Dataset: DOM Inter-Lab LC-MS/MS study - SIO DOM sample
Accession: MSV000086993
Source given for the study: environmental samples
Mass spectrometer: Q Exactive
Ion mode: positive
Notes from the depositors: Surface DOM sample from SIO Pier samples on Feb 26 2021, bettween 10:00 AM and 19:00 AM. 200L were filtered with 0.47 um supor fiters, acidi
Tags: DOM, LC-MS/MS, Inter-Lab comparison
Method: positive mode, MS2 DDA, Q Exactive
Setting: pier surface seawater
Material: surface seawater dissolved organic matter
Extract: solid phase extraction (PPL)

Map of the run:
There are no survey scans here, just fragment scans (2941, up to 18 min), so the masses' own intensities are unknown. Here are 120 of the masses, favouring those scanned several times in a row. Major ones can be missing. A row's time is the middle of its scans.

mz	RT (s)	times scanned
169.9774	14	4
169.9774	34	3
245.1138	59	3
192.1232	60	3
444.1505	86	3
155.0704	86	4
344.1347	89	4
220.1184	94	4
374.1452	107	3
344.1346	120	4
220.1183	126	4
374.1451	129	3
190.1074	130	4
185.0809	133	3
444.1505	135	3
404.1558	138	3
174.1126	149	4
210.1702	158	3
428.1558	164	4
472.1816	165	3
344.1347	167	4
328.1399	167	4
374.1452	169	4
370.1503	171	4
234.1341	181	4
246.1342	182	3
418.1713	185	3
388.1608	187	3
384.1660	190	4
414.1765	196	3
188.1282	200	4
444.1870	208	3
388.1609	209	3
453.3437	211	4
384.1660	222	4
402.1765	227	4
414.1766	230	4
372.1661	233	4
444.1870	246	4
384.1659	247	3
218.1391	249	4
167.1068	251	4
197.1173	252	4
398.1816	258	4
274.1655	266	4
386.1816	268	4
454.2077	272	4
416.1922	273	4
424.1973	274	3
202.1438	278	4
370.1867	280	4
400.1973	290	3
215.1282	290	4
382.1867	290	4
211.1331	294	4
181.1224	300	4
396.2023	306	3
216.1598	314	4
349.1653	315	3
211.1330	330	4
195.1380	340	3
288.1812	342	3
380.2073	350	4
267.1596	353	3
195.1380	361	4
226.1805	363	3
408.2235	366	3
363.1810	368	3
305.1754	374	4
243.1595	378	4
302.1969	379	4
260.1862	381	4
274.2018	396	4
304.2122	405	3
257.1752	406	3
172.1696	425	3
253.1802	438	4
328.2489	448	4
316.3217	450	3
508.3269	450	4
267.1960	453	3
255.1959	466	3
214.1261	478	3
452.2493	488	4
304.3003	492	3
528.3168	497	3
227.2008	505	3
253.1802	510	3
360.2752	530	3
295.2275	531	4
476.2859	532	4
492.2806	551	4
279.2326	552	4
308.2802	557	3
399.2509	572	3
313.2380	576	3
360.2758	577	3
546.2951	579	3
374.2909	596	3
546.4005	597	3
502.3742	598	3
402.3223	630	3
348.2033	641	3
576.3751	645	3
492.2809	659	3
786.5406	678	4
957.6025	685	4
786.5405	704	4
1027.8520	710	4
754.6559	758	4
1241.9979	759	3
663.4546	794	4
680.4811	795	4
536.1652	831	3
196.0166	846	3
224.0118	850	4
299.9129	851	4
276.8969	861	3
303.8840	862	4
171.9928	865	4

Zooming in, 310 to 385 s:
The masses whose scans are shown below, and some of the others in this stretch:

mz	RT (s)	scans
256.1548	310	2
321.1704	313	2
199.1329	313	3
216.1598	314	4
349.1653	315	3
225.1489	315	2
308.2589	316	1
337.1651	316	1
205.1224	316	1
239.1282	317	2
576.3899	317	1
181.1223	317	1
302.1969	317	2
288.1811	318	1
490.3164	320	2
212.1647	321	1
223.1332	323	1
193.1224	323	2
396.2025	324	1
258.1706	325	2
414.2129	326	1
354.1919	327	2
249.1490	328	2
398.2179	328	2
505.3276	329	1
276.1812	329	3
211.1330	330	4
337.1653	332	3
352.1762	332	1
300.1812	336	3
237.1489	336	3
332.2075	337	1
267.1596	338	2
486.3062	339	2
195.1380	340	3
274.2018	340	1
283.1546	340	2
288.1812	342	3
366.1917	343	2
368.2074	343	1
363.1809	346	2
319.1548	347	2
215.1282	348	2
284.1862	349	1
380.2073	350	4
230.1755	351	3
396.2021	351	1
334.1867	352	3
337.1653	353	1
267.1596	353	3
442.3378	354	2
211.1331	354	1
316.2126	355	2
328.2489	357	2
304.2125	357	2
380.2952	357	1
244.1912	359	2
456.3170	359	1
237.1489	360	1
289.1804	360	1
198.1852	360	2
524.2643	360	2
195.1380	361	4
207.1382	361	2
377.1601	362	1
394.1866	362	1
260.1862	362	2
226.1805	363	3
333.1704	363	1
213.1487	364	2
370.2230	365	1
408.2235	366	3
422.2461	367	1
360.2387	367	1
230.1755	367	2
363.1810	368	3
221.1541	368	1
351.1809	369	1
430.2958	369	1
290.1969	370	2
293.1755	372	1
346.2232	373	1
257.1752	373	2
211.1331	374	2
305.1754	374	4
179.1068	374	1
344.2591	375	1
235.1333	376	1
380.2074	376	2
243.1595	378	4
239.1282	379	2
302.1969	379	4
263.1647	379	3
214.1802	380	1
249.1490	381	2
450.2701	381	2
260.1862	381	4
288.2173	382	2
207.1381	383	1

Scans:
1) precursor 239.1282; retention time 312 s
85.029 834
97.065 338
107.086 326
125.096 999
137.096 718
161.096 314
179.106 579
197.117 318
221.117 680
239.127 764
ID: The ion is C13H19O4+.
Peak formulas, by exact mass: 239.127 C13H19O4+ precursor; 221.117 C13H17O3+ (H2O lost); 197.117 C11H17O3+ (C2H2O lost); 179.106 C11H15O2+ (C2H4O2 lost); 161.096 C11H13O+ (C2H6O3 lost); 137.096 C9H13O+; 125.096 C8H13O+; 107.086 C8H11+; 97.065 C6H9O+; 85.029 C4H5O2+

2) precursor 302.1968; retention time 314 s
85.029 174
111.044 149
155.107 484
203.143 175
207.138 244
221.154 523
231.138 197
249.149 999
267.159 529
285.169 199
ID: The ion is C15H28NO5+.
Peak formulas, by exact mass: 285.169 C15H25O5+ (NH3 lost); 267.159 C15H23O4+ (H2O + NH3 lost); 249.149 C15H21O3+ (2 H2O + NH3 lost); 231.138 C15H19O2+; 221.154 C14H21O2+; 207.138 C13H19O2+; 203.143 C14H19O+; 155.107 C9H15O2+; 111.044 C6H7O2+; 85.029 C4H5O2+

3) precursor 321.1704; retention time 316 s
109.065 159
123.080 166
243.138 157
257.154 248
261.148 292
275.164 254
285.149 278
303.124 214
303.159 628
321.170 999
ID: Likely formula C18H24O5 ([M+H]+, ion C18H25O5+).
Peak formulas, by exact mass: 321.170 C18H25O5+ precursor; 303.159 C18H23O4+ (H2O lost); 285.149 C18H21O3+ (2 H2O lost); 275.164 C17H23O3+ (CH2O2 lost); 261.148 C16H21O3+ (C2H4O2 lost); 257.154 C17H21O2+ (CH2O2 + H2O lost); 243.138 C16H19O2+ (C2H6O3 lost); 109.065 C7H9O+

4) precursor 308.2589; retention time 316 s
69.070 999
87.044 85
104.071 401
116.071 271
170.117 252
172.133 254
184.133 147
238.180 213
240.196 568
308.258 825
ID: The ion is C19H34NO2+.
Peak formulas, by exact mass: 308.258 C19H34NO2+ precursor; 240.196 C14H26NO2+ (C5H8 lost); 238.180 C14H24NO2+ (C5H10 lost); 184.133 C10H18NO2+; 172.133 C9H18NO2+; 170.117 C9H16NO2+; 116.071 C5H10NO2+; 104.071 C4H10NO2+; 87.044 C4H7O2+; 69.070 C5H9+

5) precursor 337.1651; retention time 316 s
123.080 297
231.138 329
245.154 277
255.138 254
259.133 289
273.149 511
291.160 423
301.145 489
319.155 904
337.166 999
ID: The ion is C18H25O6+.
Peak formulas, by exact mass: 337.166 C18H25O6+ precursor; 319.155 C18H23O5+ (H2O lost); 301.145 C18H21O4+ (2 H2O lost); 291.160 C17H23O4+ (CH2O2 lost); 273.149 C17H21O3+ (CH2O2 + H2O lost); 259.133 C16H19O3+ (C2H6O3 lost); 255.138 C17H19O2+; 245.154 C16H21O2+ (C2H4O4 lost); 231.138 C15H19O2+

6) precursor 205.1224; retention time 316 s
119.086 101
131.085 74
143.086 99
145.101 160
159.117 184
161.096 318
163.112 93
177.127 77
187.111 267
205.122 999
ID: The ion is C13H17O2+.
Peak formulas, by exact mass: 205.122 C13H17O2+ precursor; 187.111 C13H15O+ (H2O lost); 177.127 C12H17O+ (CO lost); 163.112 C11H15O+ (C2H2O lost); 161.096 C11H13O+ (C2H4O lost); 159.117 C12H15+ (CH2O2 lost); 145.101 C11H13+ (C2H4O2 lost); 143.086 C11H11+ (C2H6O2 lost); 131.085 C10H11+ (C3H6O2 lost); 119.086 C9H11+ (C4H6O2 lost)

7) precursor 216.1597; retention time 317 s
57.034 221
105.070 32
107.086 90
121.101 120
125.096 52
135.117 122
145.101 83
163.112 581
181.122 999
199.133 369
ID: Likely formula C11H18O3 ([M+NH4]+, ion C11H22NO3+).
Possible structures for C11H18O3 [M+NH4]+ (probability): 5-(6-oxoheptyl)oxolan-2-one, CC(=O)CCCCCC1CCC(=O)O1 (0.30); undecane-2,5,10-trione, CC(=O)CCCCC(=O)CCC(C)=O (0.12); CC(=O)CCCCC1OC(=O)CC1C (in silico) (0.04); not listed (0.54)
Peak formulas, by exact mass: 199.133 C11H19O3+ (NH3 lost); 181.122 C11H17O2+ (H2O + NH3 lost); 163.112 C11H15O+ (2 H2O + NH3 lost); 145.101 C11H13+; 135.117 C10H15+; 125.096 C8H13O+ (C3H9NO2 lost); 107.086 C8H11+; 57.034 C3H5O+

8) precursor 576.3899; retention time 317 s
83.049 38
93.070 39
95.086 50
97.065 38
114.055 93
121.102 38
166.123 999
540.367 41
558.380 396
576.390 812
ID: Tentative composition C33H54NO7+.
Peak formulas, by exact mass: 576.390 C33H54NO7+ precursor; 558.380 C33H52NO6+ (H2O lost); 540.367 C33H50NO5+ (2 H2O lost); 166.123 C10H16NO+; 114.055 C5H8NO2+; 95.086 C7H11+

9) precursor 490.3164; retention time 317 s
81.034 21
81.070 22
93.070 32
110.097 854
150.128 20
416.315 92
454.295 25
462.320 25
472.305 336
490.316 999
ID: The ion is C28H44NO6+.
Peak formulas, by exact mass: 490.316 C28H44NO6+ precursor; 472.305 C28H42NO5+ (H2O lost); 416.315 C26H42NO3+ (C2H2O3 lost); 110.097 C7H12N+

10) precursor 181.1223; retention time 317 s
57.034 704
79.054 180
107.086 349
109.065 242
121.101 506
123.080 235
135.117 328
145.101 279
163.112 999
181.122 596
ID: Elutes with scan 7, and the two masses fit one molecule, C11H18O3, as [M+NH4]+ there and [M+H-H2O]+ here. From this scan alone: Formula C11H16O2, ion [M+H]+. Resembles Dihydroactinidiolide (CC1(C)CCCC2(C)OC(=O)C=C12) but not peak for peak; possibly an isomer. (Benzofurans).
Peak formulas, by exact mass: 181.122 C11H17O2+ precursor; 163.112 C11H15O+ (H2O lost); 145.101 C11H13+ (2 H2O lost); 135.117 C10H15+ (CH2O2 lost); 107.086 C8H11+ (C3H6O2 lost); 79.054 C6H7+

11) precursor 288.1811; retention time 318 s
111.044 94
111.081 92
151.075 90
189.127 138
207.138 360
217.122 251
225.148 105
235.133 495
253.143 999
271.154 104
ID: Likely formula C14H22O5 ([M+NH4]+, ion C14H26NO5+).
Peak formulas, by exact mass: 271.154 C14H23O5+ (NH3 lost); 253.143 C14H21O4+ (H2O + NH3 lost); 235.133 C14H19O3+ (2 H2O + NH3 lost); 225.148 C13H21O3+ (CH5NO2 lost); 217.122 C14H17O2+; 207.138 C13H19O2+; 189.127 C13H17O+; 151.075 C9H11O2+; 111.081 C7H11O+; 111.044 C6H7O2+

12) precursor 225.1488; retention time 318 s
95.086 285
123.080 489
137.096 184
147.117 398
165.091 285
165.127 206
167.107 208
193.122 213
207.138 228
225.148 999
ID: The ion is C13H21O3+.
Peak formulas, by exact mass: 225.148 C13H21O3+ precursor; 207.138 C13H19O2+ (H2O lost); 193.122 C12H17O2+ (CH4O lost); 167.107 C10H15O2+ (C3H6O lost); 165.127 C11H17O+ (C2H4O2 lost); 165.091 C10H13O2+ (C3H8O lost); 147.117 C11H15+ (C2H6O3 lost); 137.096 C9H13O+ (C4H8O2 lost); 95.086 C7H11+

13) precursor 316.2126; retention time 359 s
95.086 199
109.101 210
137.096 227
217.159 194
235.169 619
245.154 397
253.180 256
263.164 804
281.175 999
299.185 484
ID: Likely formula C16H26O5 ([M+NH4]+, ion C16H30NO5+).
Peak formulas, by exact mass: 299.185 C16H27O5+ (NH3 lost); 281.175 C16H25O4+ (H2O + NH3 lost); 263.164 C16H23O3+ (2 H2O + NH3 lost); 253.180 C15H25O3+ (CH5NO2 lost); 245.154 C16H21O2+; 235.169 C15H23O2+; 217.159 C15H21O+; 137.096 C9H13O+; 109.101 C8H13+; 95.086 C7H11+

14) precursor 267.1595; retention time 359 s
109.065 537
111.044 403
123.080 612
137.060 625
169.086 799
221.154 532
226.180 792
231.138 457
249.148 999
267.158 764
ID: The ion is C15H23O4+.
Peak formulas, by exact mass: 267.158 C15H23O4+ precursor; 249.148 C15H21O3+ (H2O lost); 231.138 C15H19O2+ (2 H2O lost); 221.154 C14H21O2+ (CH2O2 lost); 169.086 C9H13O3+ (C6H10O lost); 137.060 C8H9O2+; 111.044 C6H7O2+; 109.065 C7H9O+

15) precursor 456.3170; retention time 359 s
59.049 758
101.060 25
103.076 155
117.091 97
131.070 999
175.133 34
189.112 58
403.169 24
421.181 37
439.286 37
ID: Likely formula C21H42O9 ([M+NH4]+, ion C21H46NO9+).
Possible structures for C21H42O9 [M+NH4]+ (probability): CC(O)COC(C)COC(C)COC(C)COC(C)COC(C)COC(C)C(=O)O (in silico) (0.15); CC(O)COC(C)COC(C)COC(C)COC(C)COC(C)COCCC(=O)O (0.05); not listed (0.80)
Peak formulas, by exact mass: 189.112 C9H17O4+; 131.070 C6H11O3+; 117.091 C6H13O2+; 103.076 C5H11O2+; 59.049 C3H7O+

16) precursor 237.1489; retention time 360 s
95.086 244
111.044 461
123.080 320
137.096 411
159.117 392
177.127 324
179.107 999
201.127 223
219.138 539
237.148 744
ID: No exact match. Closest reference: Dihydroartemisinin, CC1CCC2C(C)C(O)OC3OC4(C)CCC1C32OO4 ([M+H-2H2O]+ 249.1485), shifted by -12.0000 (-C). That gives C14H21O3+. The formula is firmer than the structure.
Peak formulas, by exact mass: 237.148 C14H21O3+ precursor; 219.138 C14H19O2+ (H2O lost); 201.127 C14H17O+ (2 H2O lost); 179.107 C11H15O2+ (C3H6O lost); 177.127 C12H17O+ (C2H4O2 lost); 159.117 C12H15+ (C2H6O3 lost); 137.096 C9H13O+; 95.086 C7H11+

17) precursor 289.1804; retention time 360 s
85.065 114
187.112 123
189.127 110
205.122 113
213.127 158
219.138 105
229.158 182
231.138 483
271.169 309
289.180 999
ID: The ion is C18H25O3+.
Peak formulas, by exact mass: 289.180 C18H25O3+ precursor; 271.169 C18H23O2+ (H2O lost); 231.138 C15H19O2+ (C3H6O lost); 229.158 C16H21O+ (C2H4O2 lost); 219.138 C14H19O2+ (C4H6O lost); 213.127 C15H17O+ (C3H8O2 lost); 205.122 C13H17O2+ (C5H8O lost); 189.127 C13H17O+; 187.112 C13H15O+; 85.065 C5H9O+

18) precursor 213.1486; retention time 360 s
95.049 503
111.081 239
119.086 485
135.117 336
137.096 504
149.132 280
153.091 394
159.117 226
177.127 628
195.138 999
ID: The ion is C12H21O3+.
Peak formulas, by exact mass: 195.138 C12H19O2+ (H2O lost); 177.127 C12H17O+ (2 H2O lost); 159.117 C12H15+ (3 H2O lost); 153.091 C9H13O2+ (C3H8O lost); 149.132 C11H17+ (CH2O2 + H2O lost); 137.096 C9H13O+ (C3H8O2 lost); 135.117 C10H15+ (C2H6O3 lost); 119.086 C9H11+; 111.081 C7H11O+; 95.049 C6H7O+

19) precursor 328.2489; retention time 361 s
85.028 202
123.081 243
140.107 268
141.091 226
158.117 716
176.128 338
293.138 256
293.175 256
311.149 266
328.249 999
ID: Tentatively CC(C)CC1NC(=O)CCCCCCCC(C)OC(=O)CC1O or a related isomer (C18H33NO4, [M+H]+).
Peak formulas, by exact mass: 328.249 C18H34NO4+ precursor; 176.128 C8H18NO3+; 158.117 C8H16NO2+; 141.091 C8H13O2+; 140.107 C8H14NO+; 85.028 C4H5O2+

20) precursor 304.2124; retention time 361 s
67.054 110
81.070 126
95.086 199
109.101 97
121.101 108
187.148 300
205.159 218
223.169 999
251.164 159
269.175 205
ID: The ion is C15H30NO5+.
Peak formulas, by exact mass: 269.175 C15H25O4+ (H2O + NH3 lost); 251.164 C15H23O3+ (2 H2O + NH3 lost); 223.169 C14H23O2+; 205.159 C14H21O+; 187.148 C14H19+; 109.101 C8H13+; 95.086 C7H11+; 81.070 C6H9+; 67.054 C5H7+

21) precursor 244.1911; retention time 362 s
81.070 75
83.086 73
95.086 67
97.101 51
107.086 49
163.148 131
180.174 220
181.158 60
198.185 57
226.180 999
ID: Likely formula C13H25NO3 ([M+H]+, ion C13H26NO3+). Likely class: Fatty Acyls.
Possible structures for C13H25NO3 [M+H]+ (probability): 13-amino-13-oxotridecanoic acid, NC(=O)CCCCCCCCCCCC(=O)O (in silico) (0.21); not listed (0.79)
Peak formulas, by exact mass: 226.180 C13H24NO2+ (H2O lost); 198.185 C12H24NO+ (CH2O2 lost); 181.158 C12H21O+ (CH5NO2 lost); 180.174 C12H22N+ (CH2O2 + H2O lost); 163.148 C12H19+; 107.086 C8H11+; 97.101 C7H13+; 95.086 C7H11+; 83.086 C6H11+; 81.070 C6H9+

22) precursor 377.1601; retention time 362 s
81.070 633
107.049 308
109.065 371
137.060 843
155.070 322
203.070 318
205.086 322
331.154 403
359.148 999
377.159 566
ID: The ion is C20H25O7+.
Peak formulas, by exact mass: 377.159 C20H25O7+ precursor; 359.148 C20H23O6+ (H2O lost); 331.154 C19H23O5+ (CH2O2 lost); 205.086 C12H13O3+; 203.070 C12H11O3+; 155.070 C8H11O3+; 137.060 C8H9O2+; 109.065 C7H9O+; 107.049 C7H7O+; 81.070 C6H9+

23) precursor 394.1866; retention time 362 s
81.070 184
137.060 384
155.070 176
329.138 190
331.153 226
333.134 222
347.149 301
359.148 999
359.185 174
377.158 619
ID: Tentatively Ailanthone, C=C1C(O)C2(O)OCC34C(CC5C(C)=CC(=O)C(O)C5(C)C23)OC(=O)CC14 or a related isomer (C20H24O7, [M+NH4]+).
Possible structures for C20H24O7 [M+NH4]+ (probability): Ailanthone, C=C1C(O)C2(O)OCC34C(CC5C(C)=CC(=O)C(O)C5(C)C23)OC(=O)CC14 (0.12); not listed (0.88)
Peak formulas, by exact mass: 359.148 C20H23O6+ (H2O + NH3 lost); 347.149 C19H23O6+ (CH5NO lost); 333.134 C18H21O6+ (C2H7NO lost); 331.153 C19H23O5+ (CH5NO2 lost); 329.138 C19H21O5+; 155.070 C8H11O3+; 137.060 C8H9O2+; 81.070 C6H9+

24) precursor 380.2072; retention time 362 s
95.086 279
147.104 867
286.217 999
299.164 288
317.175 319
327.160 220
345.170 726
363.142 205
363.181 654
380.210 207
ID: The ion is C20H30NO6+.
Peak formulas, by exact mass: 380.210 C20H30NO6+ precursor; 363.181 C20H27O6+ (NH3 lost); 345.170 C20H25O5+ (H2O + NH3 lost); 327.160 C20H23O4+ (2 H2O + NH3 lost); 317.175 C19H25O4+ (CH5NO2 lost); 299.164 C19H23O3+; 95.086 C7H11+

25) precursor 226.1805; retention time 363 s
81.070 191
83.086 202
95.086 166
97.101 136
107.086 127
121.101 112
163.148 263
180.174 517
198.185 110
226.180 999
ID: Elutes with scan 21, and the two masses fit one molecule, C13H25NO3, as [M+H]+ there and [M+H-H2O]+ here. That would make the ion C13H24NO2+.
Peak formulas, by exact mass: 226.180 C13H24NO2+ precursor; 180.174 C12H22N+ (CH2O2 lost); 163.148 C12H19+ (CH5NO2 lost); 107.086 C8H11+; 97.101 C7H13+; 95.086 C7H11+; 83.086 C6H11+; 81.070 C6H9+

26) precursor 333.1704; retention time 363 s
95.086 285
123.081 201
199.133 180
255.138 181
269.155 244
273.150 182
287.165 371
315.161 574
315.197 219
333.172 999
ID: The ion is C19H25O5+. May be an in-source fragment.
Peak formulas, by exact mass: 333.172 C19H25O5+ precursor; 315.161 C19H23O4+ (H2O lost); 287.165 C18H23O3+ (CH2O2 lost); 269.155 C18H21O2+ (CH2O2 + H2O lost); 255.138 C17H19O2+ (C2H6O3 lost); 199.133 C11H19O3+; 95.086 C7H11+

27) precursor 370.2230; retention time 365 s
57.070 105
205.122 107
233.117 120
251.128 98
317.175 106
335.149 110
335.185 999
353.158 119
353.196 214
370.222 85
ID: Likely formula C19H28O6 ([M+NH4]+, ion C19H32NO6+).
Peak formulas, by exact mass: 370.222 C19H32NO6+ precursor; 353.196 C19H29O6+ (NH3 lost); 335.185 C19H27O5+ (H2O + NH3 lost); 317.175 C19H25O4+ (2 H2O + NH3 lost); 251.128 C14H19O4+; 205.122 C13H17O2+; 57.070 C4H9+

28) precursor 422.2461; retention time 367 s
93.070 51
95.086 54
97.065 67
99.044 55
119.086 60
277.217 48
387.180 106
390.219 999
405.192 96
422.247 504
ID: Candidate ion formulas, none certain: C23H37NO4P+ 0.14. Losses from the precursor: CH4O to 390.219. Fragments with one fitting formula: 119.086 C9H11+, 99.044 C5H7O2+, 97.065 C6H9O+, 95.086 C7H11+, 93.070 C7H9+.

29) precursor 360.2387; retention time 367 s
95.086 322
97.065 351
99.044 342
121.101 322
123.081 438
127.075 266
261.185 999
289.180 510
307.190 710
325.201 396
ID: Likely formula C18H30O6 ([M+NH4]+, ion C18H34NO6+).
Peak formulas, by exact mass: 325.201 C18H29O5+ (H2O + NH3 lost); 307.190 C18H27O4+ (2 H2O + NH3 lost); 289.180 C18H25O3+; 261.185 C17H25O2+; 127.075 C7H11O2+; 99.044 C5H7O2+; 97.065 C6H9O+; 95.086 C7H11+

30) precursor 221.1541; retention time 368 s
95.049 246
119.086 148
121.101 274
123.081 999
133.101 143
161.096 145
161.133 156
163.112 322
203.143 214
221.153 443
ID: The ion is C14H21O2+.
Peak formulas, by exact mass: 221.153 C14H21O2+ precursor; 203.143 C14H19O+ (H2O lost); 163.112 C11H15O+ (C3H6O lost); 161.133 C12H17+ (C2H4O2 lost); 161.096 C11H13O+ (C3H8O lost); 133.101 C10H13+ (C4H8O2 lost); 119.086 C9H11+; 95.049 C6H7O+

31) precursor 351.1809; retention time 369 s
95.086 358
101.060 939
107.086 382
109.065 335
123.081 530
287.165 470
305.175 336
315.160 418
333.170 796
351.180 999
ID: The ion is C19H27O6+. This ion alone may not settle the call.
Peak formulas, by exact mass: 351.180 C19H27O6+ precursor; 333.170 C19H25O5+ (H2O lost); 315.160 C19H23O4+ (2 H2O lost); 305.175 C18H25O4+ (CH2O2 lost); 287.165 C18H23O3+ (CH2O2 + H2O lost); 109.065 C7H9O+; 107.086 C8H11+; 101.060 C5H9O2+; 95.086 C7H11+

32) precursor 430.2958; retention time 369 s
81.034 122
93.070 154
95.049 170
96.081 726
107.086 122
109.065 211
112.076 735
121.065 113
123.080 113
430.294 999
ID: The ion is C26H40NO4+.
Peak formulas, by exact mass: 430.294 C26H40NO4+ precursor; 121.065 C8H9O+; 112.076 C6H10NO+; 109.065 C7H9O+; 107.086 C8H11+; 96.081 C6H10N+; 95.049 C6H7O+; 93.070 C7H9+; 81.034 C5H5O+

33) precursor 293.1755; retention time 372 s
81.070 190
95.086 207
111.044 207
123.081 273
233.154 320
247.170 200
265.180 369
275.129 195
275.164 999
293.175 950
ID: The ion is C17H25O4+.
Peak formulas, by exact mass: 293.175 C17H25O4+ precursor; 275.164 C17H23O3+ (H2O lost); 265.180 C16H25O3+ (CO lost); 247.170 C16H23O2+ (CH2O2 lost); 233.154 C15H21O2+ (C2H4O2 lost); 111.044 C6H7O2+; 95.086 C7H11+; 81.070 C6H9+

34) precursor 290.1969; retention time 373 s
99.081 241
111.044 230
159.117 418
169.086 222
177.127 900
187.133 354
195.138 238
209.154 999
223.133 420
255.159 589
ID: Likely formula C14H24O5 ([M+NH4]+, ion C14H28NO5+).
Peak formulas, by exact mass: 255.159 C14H23O4+ (H2O + NH3 lost); 223.133 C13H19O3+; 209.154 C13H21O2+; 195.138 C12H19O2+; 187.133 C10H19O3+; 177.127 C12H17O+; 159.117 C12H15+; 111.044 C6H7O2+; 99.081 C6H11O+

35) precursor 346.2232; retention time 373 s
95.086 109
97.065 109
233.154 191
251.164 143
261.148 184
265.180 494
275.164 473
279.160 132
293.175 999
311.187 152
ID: Likely formula C17H28O6 ([M+NH4]+, ion C17H32NO6+).
Peak formulas, by exact mass: 293.175 C17H25O4+ (2 H2O + NH3 lost); 279.160 C16H23O4+; 275.164 C17H23O3+; 265.180 C16H25O3+; 261.148 C16H21O3+; 251.164 C15H23O3+; 233.154 C15H21O2+; 97.065 C6H9O+; 95.086 C7H11+

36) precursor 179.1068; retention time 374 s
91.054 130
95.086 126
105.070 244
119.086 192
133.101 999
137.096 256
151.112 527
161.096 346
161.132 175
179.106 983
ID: The ion is C11H15O2+.
Peak formulas, by exact mass: 179.106 C11H15O2+ precursor; 161.096 C11H13O+ (H2O lost); 151.112 C10H15O+ (CO lost); 137.096 C9H13O+ (C2H2O lost); 133.101 C10H13+ (CH2O2 lost); 119.086 C9H11+ (C2H4O2 lost); 105.070 C8H9+ (C3H6O2 lost); 95.086 C7H11+ (C4H4O2 lost); 91.054 C7H7+ (C4H8O2 lost)

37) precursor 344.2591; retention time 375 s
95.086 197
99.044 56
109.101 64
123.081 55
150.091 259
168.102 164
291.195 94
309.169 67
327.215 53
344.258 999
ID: Tentative composition C22H34NO2+.
Peak formulas, by exact mass: 344.258 C22H34NO2+ precursor; 168.102 C9H14NO2+; 150.091 C9H12NO+; 109.101 C8H13+; 99.044 C5H7O2+; 95.086 C7H11+

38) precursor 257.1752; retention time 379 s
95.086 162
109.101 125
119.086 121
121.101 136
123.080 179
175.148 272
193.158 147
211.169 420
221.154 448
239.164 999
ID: Likely formula C14H24O4 ([M+H]+, ion C14H25O4+).
Peak formulas, by exact mass: 239.164 C14H23O3+ (H2O lost); 221.154 C14H21O2+ (2 H2O lost); 211.169 C13H23O2+ (CH2O2 lost); 193.158 C13H21O+ (CH2O2 + H2O lost); 175.148 C13H19+; 119.086 C9H11+; 109.101 C8H13+; 95.086 C7H11+

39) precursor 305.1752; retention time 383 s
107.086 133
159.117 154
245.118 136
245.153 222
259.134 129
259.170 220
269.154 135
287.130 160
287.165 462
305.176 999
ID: The ion is C18H25O4+.
Peak formulas, by exact mass: 305.176 C18H25O4+ precursor; 287.165 C18H23O3+ (H2O lost); 269.154 C18H21O2+ (2 H2O lost); 259.170 C17H23O2+ (CH2O2 lost); 259.134 C16H19O3+ (C2H6O lost); 245.153 C16H21O2+ (C2H4O2 lost); 245.118 C15H17O3+ (C3H8O lost); 159.117 C12H15+; 107.086 C8H11+

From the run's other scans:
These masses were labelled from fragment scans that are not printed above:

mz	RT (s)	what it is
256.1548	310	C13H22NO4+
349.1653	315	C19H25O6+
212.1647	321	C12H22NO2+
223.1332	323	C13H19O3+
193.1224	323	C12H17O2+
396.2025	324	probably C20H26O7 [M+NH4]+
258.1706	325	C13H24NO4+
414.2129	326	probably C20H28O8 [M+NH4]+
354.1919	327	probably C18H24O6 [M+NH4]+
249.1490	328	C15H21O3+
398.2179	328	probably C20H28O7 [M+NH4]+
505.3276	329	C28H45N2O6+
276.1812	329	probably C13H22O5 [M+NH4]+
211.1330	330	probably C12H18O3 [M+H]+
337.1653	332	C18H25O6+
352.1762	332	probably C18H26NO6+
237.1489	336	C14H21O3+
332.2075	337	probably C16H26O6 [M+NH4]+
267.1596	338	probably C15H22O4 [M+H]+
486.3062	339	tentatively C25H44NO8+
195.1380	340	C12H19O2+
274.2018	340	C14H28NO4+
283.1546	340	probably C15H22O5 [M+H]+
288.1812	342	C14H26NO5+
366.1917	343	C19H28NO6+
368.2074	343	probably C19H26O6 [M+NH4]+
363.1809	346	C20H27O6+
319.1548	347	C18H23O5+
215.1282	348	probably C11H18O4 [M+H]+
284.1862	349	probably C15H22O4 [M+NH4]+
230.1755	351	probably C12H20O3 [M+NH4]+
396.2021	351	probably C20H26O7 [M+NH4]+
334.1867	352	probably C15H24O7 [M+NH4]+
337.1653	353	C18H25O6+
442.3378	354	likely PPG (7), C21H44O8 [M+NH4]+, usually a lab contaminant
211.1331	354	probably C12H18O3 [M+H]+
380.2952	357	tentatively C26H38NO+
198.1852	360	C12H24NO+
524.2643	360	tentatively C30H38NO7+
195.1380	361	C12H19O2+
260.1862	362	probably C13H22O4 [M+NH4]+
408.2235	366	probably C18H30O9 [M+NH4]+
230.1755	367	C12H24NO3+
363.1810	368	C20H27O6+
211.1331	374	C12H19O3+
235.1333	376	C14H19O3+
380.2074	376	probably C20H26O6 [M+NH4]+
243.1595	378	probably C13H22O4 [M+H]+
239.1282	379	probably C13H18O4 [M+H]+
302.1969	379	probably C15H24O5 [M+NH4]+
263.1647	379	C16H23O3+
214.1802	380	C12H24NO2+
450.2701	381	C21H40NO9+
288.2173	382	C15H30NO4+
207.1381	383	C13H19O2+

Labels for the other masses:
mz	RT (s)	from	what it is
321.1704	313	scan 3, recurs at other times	probably C18H24O5 [M+H]+ (perhaps background, or a peak's tail)
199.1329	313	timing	probably [M+H]+ of the molecule that gives 216.1598 (C11H18O3)
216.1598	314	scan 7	probably C11H18O3 [M+NH4]+
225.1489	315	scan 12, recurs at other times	C13H21O3+ (perhaps background, or a peak's tail)
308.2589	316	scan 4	C19H34NO2+
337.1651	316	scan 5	C18H25O6+
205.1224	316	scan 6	C13H17O2+
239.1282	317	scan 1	C13H19O4+
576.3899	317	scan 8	tentatively C33H54NO7+
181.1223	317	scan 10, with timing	tentatively Dihydroactinidiolide or an isomer, C11H16O2 [M+H]+, though it may just be [M+H-H2O]+ of the molecule that gives 216.1598 (C11H18O3)
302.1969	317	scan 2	C15H28NO5+
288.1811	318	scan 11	probably C14H22O5 [M+NH4]+
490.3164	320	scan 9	C28H44NO6+
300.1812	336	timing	probably [M+NH4]+ of the molecule that gives 283.1546 (C15H22O5)
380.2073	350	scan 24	C20H30NO6+
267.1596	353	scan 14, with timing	probably [M+H]+ of the molecule that gives 284.1862 (C15H22O4)
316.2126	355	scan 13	probably C16H26O5 [M+NH4]+
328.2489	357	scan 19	tentatively CC(C)CC1NC(=O)CCCCCCCC(C)OC(=O)CC1O or an isomer, C18H33NO4 [M+H]+
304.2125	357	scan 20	C15H30NO5+
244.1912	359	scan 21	probably C13H25NO3 [M+H]+
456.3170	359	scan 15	probably C21H42O9 [M+NH4]+
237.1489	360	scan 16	C14H21O3+
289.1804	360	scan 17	C18H25O3+
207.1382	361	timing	probably [M+H-2H2O]+ of the molecule that gives 260.1862 (C13H22O4)
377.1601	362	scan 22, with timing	probably [M+H]+ of the molecule that gives 394.1866 (tentatively Ailanthone or an isomer)
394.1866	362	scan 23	tentatively Ailanthone or an isomer, C20H24O7 [M+NH4]+
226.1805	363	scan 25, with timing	probably [M+H-H2O]+ of the molecule that gives 244.1912 (C13H25NO3)
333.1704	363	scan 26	C19H25O5+
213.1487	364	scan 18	C12H21O3+
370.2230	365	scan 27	probably C19H28O6 [M+NH4]+
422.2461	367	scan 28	unlabelled
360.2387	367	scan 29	probably C18H30O6 [M+NH4]+
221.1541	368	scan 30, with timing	probably [M+H-2H2O]+ of the molecule that gives 257.1752 (C14H24O4)
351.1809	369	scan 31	probably C19H27O6+
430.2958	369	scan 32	C26H40NO4+
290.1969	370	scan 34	probably C14H24O5 [M+NH4]+
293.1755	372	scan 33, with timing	probably [M+H-2H2O]+ of the molecule that gives 346.2232 (C17H28O6)
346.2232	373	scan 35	probably C17H28O6 [M+NH4]+
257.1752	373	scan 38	probably C14H24O4 [M+H]+
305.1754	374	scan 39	C18H25O4+
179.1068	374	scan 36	C11H15O2+
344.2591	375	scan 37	tentatively C22H34NO2+
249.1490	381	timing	probably [M+H-2H2O]+ of the molecule that gives 302.1969 (C15H24O5)
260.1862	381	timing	probably [M+NH4]+ of the molecule that gives 243.1595 (C13H22O4)

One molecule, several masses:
- At 314 s, 2 masses probably come from one molecule, C11H18O3: 216.1598 [M+NH4]+ and 199.1329 [M+H]+.
- At 340 s, 2 masses probably come from one molecule, C15H22O5: 283.1546 [M+H]+ and 300.1812 [M+NH4]+.
- At 349 s, 2 masses probably come from one molecule, C15H22O4: 284.1862 [M+NH4]+ and 267.1596 [M+H]+.
- At 359 s, 2 masses probably come from one molecule, C13H25NO3: 244.1912 [M+H]+ and 226.1805 [M+H-H2O]+.
- At 362 s, 2 masses probably come from one molecule, tentatively Ailanthone or an isomer (C20H24O7): 394.1866 [M+NH4]+ and 377.1601 [M+H]+.
- At 362 s, 2 masses probably come from one molecule, C13H22O4: 260.1862 [M+NH4]+ and 207.1382 [M+H-2H2O]+.
- At 373 s, 2 masses probably come from one molecule, C17H28O6: 346.2232 [M+NH4]+ and 293.1755 [M+H-2H2O]+.
- At 373 s, 2 masses probably come from one molecule, C14H24O4: 257.1752 [M+H]+ and 221.1541 [M+H-2H2O]+.
- At 378 s, 2 masses probably come from one molecule, C13H22O4: 243.1595 [M+H]+ and 260.1862 [M+NH4]+.
- At 379 s, 2 masses probably come from one molecule, C15H24O5: 302.1969 [M+NH4]+ and 249.1490 [M+H-2H2O]+.